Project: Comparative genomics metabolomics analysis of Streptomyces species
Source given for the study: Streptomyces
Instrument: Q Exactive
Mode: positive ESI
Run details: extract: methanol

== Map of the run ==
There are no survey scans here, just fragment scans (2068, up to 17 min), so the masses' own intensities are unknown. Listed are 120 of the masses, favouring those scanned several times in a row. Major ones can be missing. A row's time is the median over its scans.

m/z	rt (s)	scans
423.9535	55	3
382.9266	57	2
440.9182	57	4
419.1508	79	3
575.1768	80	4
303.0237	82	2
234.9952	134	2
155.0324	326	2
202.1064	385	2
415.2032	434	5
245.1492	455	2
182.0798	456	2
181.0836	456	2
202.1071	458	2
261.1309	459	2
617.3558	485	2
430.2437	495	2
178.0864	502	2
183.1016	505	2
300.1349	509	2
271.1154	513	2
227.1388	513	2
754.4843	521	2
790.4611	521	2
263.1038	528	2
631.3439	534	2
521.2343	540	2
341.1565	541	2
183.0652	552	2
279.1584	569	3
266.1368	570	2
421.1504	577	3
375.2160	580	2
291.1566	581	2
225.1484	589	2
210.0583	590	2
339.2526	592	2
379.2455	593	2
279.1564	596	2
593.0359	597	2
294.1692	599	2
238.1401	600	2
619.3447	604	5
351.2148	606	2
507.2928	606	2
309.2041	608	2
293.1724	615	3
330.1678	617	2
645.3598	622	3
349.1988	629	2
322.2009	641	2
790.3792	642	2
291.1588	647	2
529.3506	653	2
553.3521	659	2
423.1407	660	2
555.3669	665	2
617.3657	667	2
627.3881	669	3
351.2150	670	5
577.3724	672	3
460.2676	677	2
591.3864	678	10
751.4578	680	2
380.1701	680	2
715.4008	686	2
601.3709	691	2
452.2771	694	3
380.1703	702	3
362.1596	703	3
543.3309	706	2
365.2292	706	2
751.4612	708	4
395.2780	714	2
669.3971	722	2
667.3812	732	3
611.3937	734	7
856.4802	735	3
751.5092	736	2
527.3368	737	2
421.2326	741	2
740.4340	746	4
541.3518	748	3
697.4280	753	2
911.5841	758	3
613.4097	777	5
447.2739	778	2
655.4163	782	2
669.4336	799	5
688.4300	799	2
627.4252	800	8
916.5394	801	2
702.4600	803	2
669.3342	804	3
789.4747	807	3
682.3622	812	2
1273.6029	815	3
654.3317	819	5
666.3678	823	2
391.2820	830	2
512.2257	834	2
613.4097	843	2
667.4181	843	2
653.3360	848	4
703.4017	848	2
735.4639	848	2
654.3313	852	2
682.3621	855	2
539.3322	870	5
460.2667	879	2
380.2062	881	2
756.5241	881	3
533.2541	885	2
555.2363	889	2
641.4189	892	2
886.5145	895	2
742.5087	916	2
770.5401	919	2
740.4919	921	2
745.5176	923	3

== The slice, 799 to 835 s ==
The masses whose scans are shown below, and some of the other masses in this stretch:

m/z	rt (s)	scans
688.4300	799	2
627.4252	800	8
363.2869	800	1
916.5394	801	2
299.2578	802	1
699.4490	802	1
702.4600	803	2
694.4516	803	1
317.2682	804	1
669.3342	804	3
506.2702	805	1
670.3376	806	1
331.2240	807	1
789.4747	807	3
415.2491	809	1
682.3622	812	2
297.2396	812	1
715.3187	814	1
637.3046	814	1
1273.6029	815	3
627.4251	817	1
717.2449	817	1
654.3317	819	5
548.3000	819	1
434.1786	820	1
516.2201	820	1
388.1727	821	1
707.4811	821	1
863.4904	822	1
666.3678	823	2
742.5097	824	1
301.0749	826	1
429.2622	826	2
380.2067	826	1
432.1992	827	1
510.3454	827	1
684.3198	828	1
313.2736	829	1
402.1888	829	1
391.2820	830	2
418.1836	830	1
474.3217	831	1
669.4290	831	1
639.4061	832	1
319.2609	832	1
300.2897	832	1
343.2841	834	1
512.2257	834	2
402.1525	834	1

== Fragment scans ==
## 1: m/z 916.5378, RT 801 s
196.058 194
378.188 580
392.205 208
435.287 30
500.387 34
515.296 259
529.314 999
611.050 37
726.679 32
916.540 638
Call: Tentative composition C48H79NNaO14+.
Assigned peaks: 916.540 C48H79NNaO14+ (precursor); 529.314 C29H46NaO7+; 392.205 C19H31NNaO6+; 196.058 C7H11NNaO4+

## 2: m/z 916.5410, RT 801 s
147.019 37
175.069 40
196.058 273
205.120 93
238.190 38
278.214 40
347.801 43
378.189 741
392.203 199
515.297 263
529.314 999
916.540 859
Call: Tentative composition C48H79NNaO14+.
Assigned peaks: 916.540 C48H79NNaO14+ (precursor); 529.314 C29H46NaO7+; 378.189 C18H29NNaO6+; 205.120 C11H18NaO2+; 196.058 C7H11NNaO4+

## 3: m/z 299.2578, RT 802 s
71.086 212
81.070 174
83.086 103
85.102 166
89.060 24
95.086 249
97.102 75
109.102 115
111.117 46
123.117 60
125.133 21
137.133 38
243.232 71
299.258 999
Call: Composition C18H35O3+; not identified further.
Assigned peaks: 299.258 C18H35O3+ (precursor); 243.232 C15H31O2+ (loss of C3H4O); 137.133 C10H17+ (loss of C8H18O3); 125.133 C9H17+ (loss of C9H18O3); 123.117 C9H15+ (loss of C9H20O3); 111.117 C8H15+ (loss of C10H20O3); 109.102 C8H13+ (loss of C10H22O3); 97.102 C7H13+; 95.086 C7H11+; 85.102 C6H13+; 83.086 C6H11+; 81.070 C6H9+; 71.086 C5H11+

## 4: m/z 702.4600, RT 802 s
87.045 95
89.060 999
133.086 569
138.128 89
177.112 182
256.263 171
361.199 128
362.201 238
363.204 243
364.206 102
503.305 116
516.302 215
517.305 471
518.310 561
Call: Fragments with one fitting formula: 138.128 C9H16N+, 133.086 C6H13O3+, 89.060 C4H9O2+, 87.045 C4H7O2+. Commonly read as 133.086 (polyethylene glycol unit), 89.060 (polyethylene glycol unit), though other structures fit. No confident formula. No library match.

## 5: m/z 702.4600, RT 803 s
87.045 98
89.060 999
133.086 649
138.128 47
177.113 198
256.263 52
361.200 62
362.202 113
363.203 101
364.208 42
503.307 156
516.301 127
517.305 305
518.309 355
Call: Fragments with one fitting formula: 133.086 C6H13O3+, 89.060 C4H9O2+, 87.045 C4H7O2+. Commonly read as 133.086 (polyethylene glycol unit), 89.060 (polyethylene glycol unit), though other structures fit. No confident formula. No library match.

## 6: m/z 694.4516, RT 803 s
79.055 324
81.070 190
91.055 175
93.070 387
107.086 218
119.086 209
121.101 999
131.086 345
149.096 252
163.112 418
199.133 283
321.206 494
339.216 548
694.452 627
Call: Tentative composition C38H64NO10+.
Assigned peaks: 694.452 C38H64NO10+ (precursor); 199.133 C11H19O3+; 163.112 C11H15O+; 149.096 C10H13O+; 131.086 C10H11+; 121.101 C9H13+; 119.086 C9H11+; 107.086 C8H11+; 93.070 C7H9+; 91.055 C7H7+; 81.070 C6H9+; 79.055 C6H7+

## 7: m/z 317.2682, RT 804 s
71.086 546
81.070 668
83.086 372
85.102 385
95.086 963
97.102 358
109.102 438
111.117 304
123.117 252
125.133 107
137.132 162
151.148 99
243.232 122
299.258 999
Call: Lipid MG 15:0 (C18H36O4, [M+H]+); chains and positions are not fixed.
Assigned peaks: 299.258 C18H35O3+ (loss of H2O); 243.232 C15H31O2+ (loss of C3H6O2); 151.148 C11H19+; 137.132 C10H17+; 125.133 C9H17+ (loss of C9H20O4); 123.117 C9H15+; 111.117 C8H15+; 109.102 C8H13+; 97.102 C7H13+; 95.086 C7H11+; 85.102 C6H13+; 83.086 C6H11+; 81.070 C6H9+; 71.086 C5H11+

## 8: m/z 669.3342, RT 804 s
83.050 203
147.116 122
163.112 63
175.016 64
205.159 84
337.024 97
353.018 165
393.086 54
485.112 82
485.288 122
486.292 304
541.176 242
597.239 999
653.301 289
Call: Fragments with one fitting formula: 163.112 C11H15O+, 83.050 C5H7O+. No confident formula. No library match.

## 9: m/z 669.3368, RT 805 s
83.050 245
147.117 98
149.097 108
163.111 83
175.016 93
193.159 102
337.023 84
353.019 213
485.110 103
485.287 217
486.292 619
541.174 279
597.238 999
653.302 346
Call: Fragments with one fitting formula: 149.097 C10H13O+, 147.117 C11H15+, 83.050 C5H7O+. No confident formula. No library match.

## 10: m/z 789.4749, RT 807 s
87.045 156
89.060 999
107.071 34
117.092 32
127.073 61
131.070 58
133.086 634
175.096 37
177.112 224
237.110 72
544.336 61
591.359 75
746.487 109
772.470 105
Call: Likely formula C42H70O12 ([M+Na]+, ion C42H70NaO12+). Another ion of the same compound would help confirm this.
Assigned peaks: 237.110 C11H18NaO4+; 131.070 C6H11O3+; 127.073 C5H12NaO2+; 87.045 C4H7O2+

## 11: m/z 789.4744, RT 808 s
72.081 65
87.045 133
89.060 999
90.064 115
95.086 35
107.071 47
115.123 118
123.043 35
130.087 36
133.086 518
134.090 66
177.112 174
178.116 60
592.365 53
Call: Tentative composition C42H70NaO12+. Another ion of the same compound would help confirm this.
Assigned peaks: 107.071 C4H11O3+; 87.045 C4H7O2+

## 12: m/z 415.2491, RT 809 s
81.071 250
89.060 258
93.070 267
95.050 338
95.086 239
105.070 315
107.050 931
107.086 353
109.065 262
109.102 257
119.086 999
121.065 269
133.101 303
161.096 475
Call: Composition C25H35O5+; not identified further.
Assigned peaks: 161.096 C11H13O+; 133.101 C10H13+; 121.065 C8H9O+; 119.086 C9H11+; 109.102 C8H13+; 109.065 C7H9O+; 107.086 C8H11+; 107.050 C7H7O+; 105.070 C8H9+; 95.086 C7H11+; 95.050 C6H7O+; 93.070 C7H9+; 81.071 C6H9+

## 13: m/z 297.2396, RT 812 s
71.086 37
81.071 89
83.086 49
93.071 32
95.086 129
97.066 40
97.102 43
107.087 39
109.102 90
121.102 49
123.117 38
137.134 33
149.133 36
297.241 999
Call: Tentative composition C16H34NaO3+.
Assigned peaks: 297.241 C16H34NaO3+ (precursor); 149.133 C11H17+; 137.134 C10H17+; 123.117 C9H15+; 121.102 C9H13+; 109.102 C8H13+; 107.087 C8H11+; 97.102 C7H13+; 97.066 C6H9O+; 95.086 C7H11+; 93.071 C7H9+; 83.086 C6H11+; 81.071 C6H9+; 71.086 C5H11+

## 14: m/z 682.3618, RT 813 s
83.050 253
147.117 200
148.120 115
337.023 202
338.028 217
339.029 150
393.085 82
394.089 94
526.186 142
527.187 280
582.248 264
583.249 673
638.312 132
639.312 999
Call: Fragments with one fitting formula: 147.117 C11H15+, 83.050 C5H7O+. No confident formula. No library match.

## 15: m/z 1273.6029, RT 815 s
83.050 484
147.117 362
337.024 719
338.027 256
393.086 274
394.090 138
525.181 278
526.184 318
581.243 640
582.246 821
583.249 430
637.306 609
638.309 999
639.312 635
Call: The ion at 637.306 would be the monomer if this is a proton-bound dimer. Fragments with one fitting formula: 147.117 C11H15+, 83.050 C5H7O+. No confident formula. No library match.

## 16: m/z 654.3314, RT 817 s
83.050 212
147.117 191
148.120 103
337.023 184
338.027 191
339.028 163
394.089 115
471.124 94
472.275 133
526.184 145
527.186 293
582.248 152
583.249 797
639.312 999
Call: Tentative composition C33H54NO8P2+. A better scan would help confirm this.
Assigned peaks: 639.312 C32H51NO8P2+•; 583.249 C28H43NO8P2+•; 527.186 C24H35NO8P2+•; 472.275 C24H44NO4P2+ (loss of C9H10O4); 338.027 C18H12O3P2+•; 147.117 C11H15+; 83.050 C5H7O+

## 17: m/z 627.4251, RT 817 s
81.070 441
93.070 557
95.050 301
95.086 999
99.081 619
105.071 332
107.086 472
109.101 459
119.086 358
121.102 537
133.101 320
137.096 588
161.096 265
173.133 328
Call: Tentative formulas, best first: C38H59O7+, score 0.79. Top candidate: [M+H]+ of C38H58O7. Assuming C38H59O7+: fragments: 173.133 C13H17+, 161.096 C11H13O+, 137.096 C9H13O+, 133.101 C10H13+, 121.102 C9H13+, 119.086 C9H11+, 109.101 C8H13+, 107.086 C8H11+, 105.071 C8H9+, 99.081 C6H11O+, 95.086 C7H11+, 95.050 C6H7O+, 93.070 C7H9+, 81.070 C6H9+. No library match. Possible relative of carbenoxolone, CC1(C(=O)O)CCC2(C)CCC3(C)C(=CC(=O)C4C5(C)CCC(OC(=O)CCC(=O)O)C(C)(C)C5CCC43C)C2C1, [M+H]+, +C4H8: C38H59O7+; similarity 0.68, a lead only.

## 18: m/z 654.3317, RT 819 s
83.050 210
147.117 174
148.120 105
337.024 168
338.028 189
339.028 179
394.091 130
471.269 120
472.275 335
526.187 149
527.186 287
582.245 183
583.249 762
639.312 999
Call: Tentative composition C33H54NO8P2+. A better scan would help confirm this.
Assigned peaks: 639.312 C32H51NO8P2+•; 583.249 C28H43NO8P2+•; 527.186 C24H35NO8P2+•; 472.275 C24H44NO4P2+ (loss of C9H10O4); 338.028 C18H12O3P2+•; 337.024 C11H15O8P2+; 147.117 C11H15+; 83.050 C5H7O+

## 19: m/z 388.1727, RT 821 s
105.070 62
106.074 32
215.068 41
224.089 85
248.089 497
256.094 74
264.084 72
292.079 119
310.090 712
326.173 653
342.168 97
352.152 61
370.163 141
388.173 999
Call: Likely formula C19H27NO6 ([M+Na]+, ion C19H27NNaO6+).
Assigned peaks: 388.173 C19H27NNaO6+ (precursor); 370.163 C19H25NNaO5+ (loss of H2O); 342.168 C18H25NNaO4+ (loss of CH2O2); 326.173 C17H26O6+•; 264.084 C11H15NNaO5+ (loss of C8H12O); 256.094 C13H15NNaO3+ (loss of C6H12O3); 248.089 C11H15NNaO4+ (loss of C8H12O2); 224.089 C9H15NNaO4+ (loss of C10H12O2); 215.068 C11H12NaO3+ (loss of C8H15NO3); 105.070 C8H9+
Ranked candidates for C19H27NO6 [M+Na]+: Harzianic acid, CCCC=CC=CC(O)=C1C(=O)C(CC(O)(C(=O)O)C(C)C)N(C)C1=O: 44%; CCCC=CC=CC(O)=C1C(=O)NC(CC(O)(C(=O)O)C(C)CC)C1=O (in silico): 3%; not listed: 53%

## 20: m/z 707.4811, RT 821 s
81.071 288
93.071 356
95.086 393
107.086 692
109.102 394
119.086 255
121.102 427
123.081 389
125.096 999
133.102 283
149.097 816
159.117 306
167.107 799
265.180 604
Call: Fragments with one fitting formula: 159.117 C12H15+, 149.097 C10H13O+, 133.102 C10H13+, 125.096 C8H13O+, 123.081 C8H11O+, 121.102 C9H13+, 119.086 C9H11+, 109.102 C8H13+, 107.086 C8H11+. No confident formula. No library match.

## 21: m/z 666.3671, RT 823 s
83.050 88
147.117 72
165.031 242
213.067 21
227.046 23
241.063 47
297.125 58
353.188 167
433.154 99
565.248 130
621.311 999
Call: Neutral losses: C2H7N to 621.311. Fragments with one fitting formula: 147.117 C11H15+, 83.050 C5H7O+. No confident formula. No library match.

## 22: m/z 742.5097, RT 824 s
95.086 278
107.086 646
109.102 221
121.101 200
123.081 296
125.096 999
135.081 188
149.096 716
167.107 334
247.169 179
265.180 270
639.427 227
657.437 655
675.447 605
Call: Tentatively Nigericin, COC1CC(CC2CCC(C)C(C(C)C(=O)O)O2)OC2(OC(C)(C3CCC(C)(C4OC(C5OC(O)(CO)C(C)CC5C)CC4C)O3)CC2C)C1C (C40H68O11, [M+NH4]+).
Assigned peaks: 675.447 C39H63O9+; 657.437 C39H61O8+; 639.427 C39H59O7+; 265.180 C16H25O3+; 167.107 C10H15O2+; 149.096 C10H13O+; 135.081 C9H11O+; 125.096 C8H13O+; 123.081 C8H11O+; 121.101 C9H13+; 109.102 C8H13+; 107.086 C8H11+; 95.086 C7H11+
Ranked candidates for C40H68O11 [M+NH4]+: Nigericin, COC1CC(CC2CCC(C)C(C(C)C(=O)O)O2)OC2(OC(C)(C3CCC(C)(C4OC(C5OC(O)(CO)C(C)CC5C)CC4C)O3)CC2C)C1C: 52%; Abierixin, COC1CC(CC(O)CCC(C)C=C(C)C(=O)O)OC2(OC(C)(C3CCC(C)(C4OC(C5OC(O)(CO)C(C)CC5C)CC4C)O3)CC2C)C1C: 12%; CC1CC(C)C(O)(CO)OC1C1CC(C)C(C2(C)CCC(C3(C)CC(C)C4(OC(CC5CCC(C)C(C(C)C(=O)O)O5)CC(CO)C4C)O3)O2)O1: 4%; not listed: 32%

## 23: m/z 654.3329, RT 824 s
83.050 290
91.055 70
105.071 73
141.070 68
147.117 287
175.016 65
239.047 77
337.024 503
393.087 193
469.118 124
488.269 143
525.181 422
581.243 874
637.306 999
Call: Tentatively CC(C)(C)c1ccc(OP2(=O)OCC3(CO2)COP(=O)(Oc2ccc(C(C)(C)C)cc2C(C)(C)C)OC3)c(C(C)(C)C)c1 (C33H50O8P2, [M+NH4]+). Class: Organic phosphoric acids and derivatives.
Assigned peaks: 637.306 C33H51O8P2+ (loss of NH3); 581.243 C29H43O8P2+ (loss of C4H11N); 525.181 C25H35O8P2+ (loss of C8H19N); 488.269 C24H44NO5P2+ (loss of C9H10O3); 469.118 C21H27O8P2+ (loss of C12H27N); 393.087 C15H23O8P2+; 337.024 C11H15O8P2+; 239.047 C11H12O4P+; 175.016 C6H8O4P+; 147.117 C11H15+; 141.070 C11H9+; 105.071 C8H9+; 91.055 C7H7+; 83.050 C5H7O+
Ranked candidates for C33H50O8P2 [M+NH4]+: CC(C)(C)c1ccc(OP2(=O)OCC3(CO2)COP(=O)(Oc2ccc(C(C)(C)C)cc2C(C)(C)C)OC3)c(C(C)(C)C)c1: 64%; not listed: 36%

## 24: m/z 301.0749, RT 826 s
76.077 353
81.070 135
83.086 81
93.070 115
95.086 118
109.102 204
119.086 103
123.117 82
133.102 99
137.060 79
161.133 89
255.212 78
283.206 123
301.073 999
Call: Fragments with one fitting formula: 161.133 C12H17+, 133.102 C10H13+, 123.117 C9H15+, 119.086 C9H11+, 109.102 C8H13+, 95.086 C7H11+, 93.070 C7H9+, 83.086 C6H11+, 81.070 C6H9+. No confident formula. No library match.

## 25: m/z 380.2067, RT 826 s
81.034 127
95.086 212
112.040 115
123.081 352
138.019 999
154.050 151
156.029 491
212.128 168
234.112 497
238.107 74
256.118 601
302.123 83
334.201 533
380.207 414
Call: Likely formula C20H29NO6 ([M+H]+, ion C20H30NO6+).
Assigned peaks: 380.207 C20H30NO6+ (precursor); 256.118 C12H18NO5+ (loss of C8H12O); 238.107 C12H16NO4+ (loss of C8H14O2); 234.112 C13H16NO3+ (loss of C7H14O3); 212.128 C11H18NO3+ (loss of C9H12O3); 156.029 C6H6NO4+; 154.050 C7H8NO3+; 138.019 C6H4NO3+; 123.081 C8H11O+; 112.040 C5H6NO2+; 95.086 C7H11+; 81.034 C5H5O+
Ranked candidates for C20H29NO6 [M+H]+: Homoharzianic acid, CCCC=CC=CC(O)=C1C(=O)C(CC(O)(C(=O)O)C(C)CC)N(C)C1=O: 23%; not listed: 77%

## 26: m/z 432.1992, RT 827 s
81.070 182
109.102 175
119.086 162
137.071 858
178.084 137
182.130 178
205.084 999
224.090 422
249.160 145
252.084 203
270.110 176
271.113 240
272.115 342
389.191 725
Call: Fragments with one fitting formula: 137.071 C7H9N2O+, 119.086 C9H11+, 109.102 C8H13+, 81.070 C6H9+. No confident formula. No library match.

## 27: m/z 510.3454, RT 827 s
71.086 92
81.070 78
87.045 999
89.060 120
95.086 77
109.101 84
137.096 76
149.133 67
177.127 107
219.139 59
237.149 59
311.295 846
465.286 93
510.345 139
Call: Fragments with one fitting formula: 149.133 C11H17+, 137.096 C9H13O+, 109.101 C8H13+, 95.086 C7H11+, 89.060 C4H9O2+, 87.045 C4H7O2+, 81.070 C6H9+. No confident formula. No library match.

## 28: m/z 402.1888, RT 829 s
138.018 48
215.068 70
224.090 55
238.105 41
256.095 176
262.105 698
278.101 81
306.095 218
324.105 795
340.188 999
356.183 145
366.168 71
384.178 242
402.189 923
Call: Comes out with scan 25, and together they fit one molecule, C20H29NO6, as [M+H]+ there and [M+Na]+ here. Tentatively Homoharzianic acid, CCCC=CC=CC(O)=C1C(=O)C(CC(O)(C(=O)O)C(C)CC)N(C)C1=O or a related isomer (C20H29NO6, [M+Na]+).
Assigned peaks: 402.189 C20H29NNaO6+ (precursor); 384.178 C20H27NNaO5+ (loss of H2O); 340.188 C19H27NNaO3+ (loss of CH2O3); 306.095 C13H17NNaO6+ (loss of C7H12); 278.101 C12H17NNaO5+ (loss of C8H12O); 262.105 C12H17NNaO4+ (loss of C8H12O2); 256.095 C13H15NNaO3+ (loss of C7H14O3); 238.105 C10H17NNaO4+ (loss of C10H12O2); 224.090 C9H15NNaO4+ (loss of C11H14O2); 215.068 C11H12NaO3+ (loss of C9H17NO3); 138.018 C6H4NO3+
Ranked candidates for C20H29NO6 [M+Na]+: Homoharzianic acid, CCCC=CC=CC(O)=C1C(=O)C(CC(O)(C(=O)O)C(C)CC)N(C)C1=O: 37%; not listed: 63%

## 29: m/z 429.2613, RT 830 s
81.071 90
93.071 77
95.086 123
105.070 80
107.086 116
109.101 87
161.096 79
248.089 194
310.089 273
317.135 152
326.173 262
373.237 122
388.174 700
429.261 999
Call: Composition C24H38NaO5+; not identified further. A better scan would help confirm this.

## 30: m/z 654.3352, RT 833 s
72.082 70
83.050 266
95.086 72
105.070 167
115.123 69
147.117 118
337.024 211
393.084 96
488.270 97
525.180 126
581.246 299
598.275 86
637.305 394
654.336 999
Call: Neutral losses: C4H8 to 598.275. Fragments with one fitting formula: 147.117 C11H15+, 115.123 C6H15N2+, 105.070 C8H9+, 95.086 C7H11+, 83.050 C5H7O+. No confident formula. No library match.

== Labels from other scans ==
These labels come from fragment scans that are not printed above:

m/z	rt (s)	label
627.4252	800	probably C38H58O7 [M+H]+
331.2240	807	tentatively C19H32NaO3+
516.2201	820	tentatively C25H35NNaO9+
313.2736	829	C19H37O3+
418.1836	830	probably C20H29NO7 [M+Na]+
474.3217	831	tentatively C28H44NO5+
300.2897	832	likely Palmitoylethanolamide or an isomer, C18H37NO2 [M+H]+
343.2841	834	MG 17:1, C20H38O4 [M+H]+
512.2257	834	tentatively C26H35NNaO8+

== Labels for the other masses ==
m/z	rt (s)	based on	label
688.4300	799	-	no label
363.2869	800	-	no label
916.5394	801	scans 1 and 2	tentatively C48H79NNaO14+
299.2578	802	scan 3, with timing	probably [M+H-H2O]+ of the molecule that gives 317.2682 (MG 15:0)
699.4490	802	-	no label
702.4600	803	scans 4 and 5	no label
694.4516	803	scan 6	tentatively C38H64NO10+
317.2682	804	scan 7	MG 15:0, C18H36O4 [M+H]+
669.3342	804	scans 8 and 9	no label
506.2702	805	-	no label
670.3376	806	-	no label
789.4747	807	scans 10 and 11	probably C42H70O12 [M+Na]+
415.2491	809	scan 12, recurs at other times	C25H35O5+ (perhaps background, or a peak's tail)
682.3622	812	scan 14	no label
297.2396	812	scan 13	tentatively C16H34NaO3+
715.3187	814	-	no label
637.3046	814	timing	probably [M+H]+ of the molecule that gives 654.3317 (C33H50O8P2), usually a lab contaminant
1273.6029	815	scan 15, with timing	probably [2M+H]+ of the molecule that gives 654.3317 (C33H50O8P2), usually a lab contaminant
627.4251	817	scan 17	no label
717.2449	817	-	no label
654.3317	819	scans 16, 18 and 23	tentatively CC(C)(C)c1ccc(OP2(=O)OCC3(CO2)COP(=O)(Oc2ccc(C(C)(C)C)cc2C(C)(C)C)OC3)c(C(C)(C)C)c1, C33H50O8P2 [M+NH4]+, usually a lab contaminant
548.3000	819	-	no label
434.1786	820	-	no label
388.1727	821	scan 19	probably C19H27NO6 [M+Na]+
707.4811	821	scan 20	no label
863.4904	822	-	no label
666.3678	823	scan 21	no label
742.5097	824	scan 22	tentatively Nigericin, C40H68O11 [M+NH4]+
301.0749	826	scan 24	no label
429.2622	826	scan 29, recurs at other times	probably C24H38NaO5+ (perhaps background, or a peak's tail)
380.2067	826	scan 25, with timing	probably [M+H]+ of the molecule that gives 402.1888 (tentatively Homoharzianic acid or an isomer)
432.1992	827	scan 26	no label
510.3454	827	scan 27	no label
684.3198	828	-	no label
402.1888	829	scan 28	tentatively Homoharzianic acid or an isomer, C20H29NO6 [M+Na]+
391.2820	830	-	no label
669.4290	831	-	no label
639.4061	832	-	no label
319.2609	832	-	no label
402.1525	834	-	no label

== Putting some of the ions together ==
- At 804 s, 2 masses probably come from one molecule, MG 15:0 (C18H36O4): 317.2682 [M+H]+ and 299.2578 [M+H-H2O]+.
- At 819 s, 3 masses probably come from one molecule, tentatively CC(C)(C)c1ccc(OP2(=O)OCC3(CO2)COP(=O)(Oc2ccc(C(C)(C)C)cc2C(C)(C)C)OC3)c(C(C)(C)C)c1 (C33H50O8P2), usually a lab contaminant: 654.3317 [M+NH4]+, 637.3046 [M+H]+ and 1273.6029 [2M+H]+.
- At 829 s, 2 masses probably come from one molecule, tentatively Homoharzianic acid or an isomer (C20H29NO6): 402.1888 [M+Na]+ and 380.2067 [M+H]+.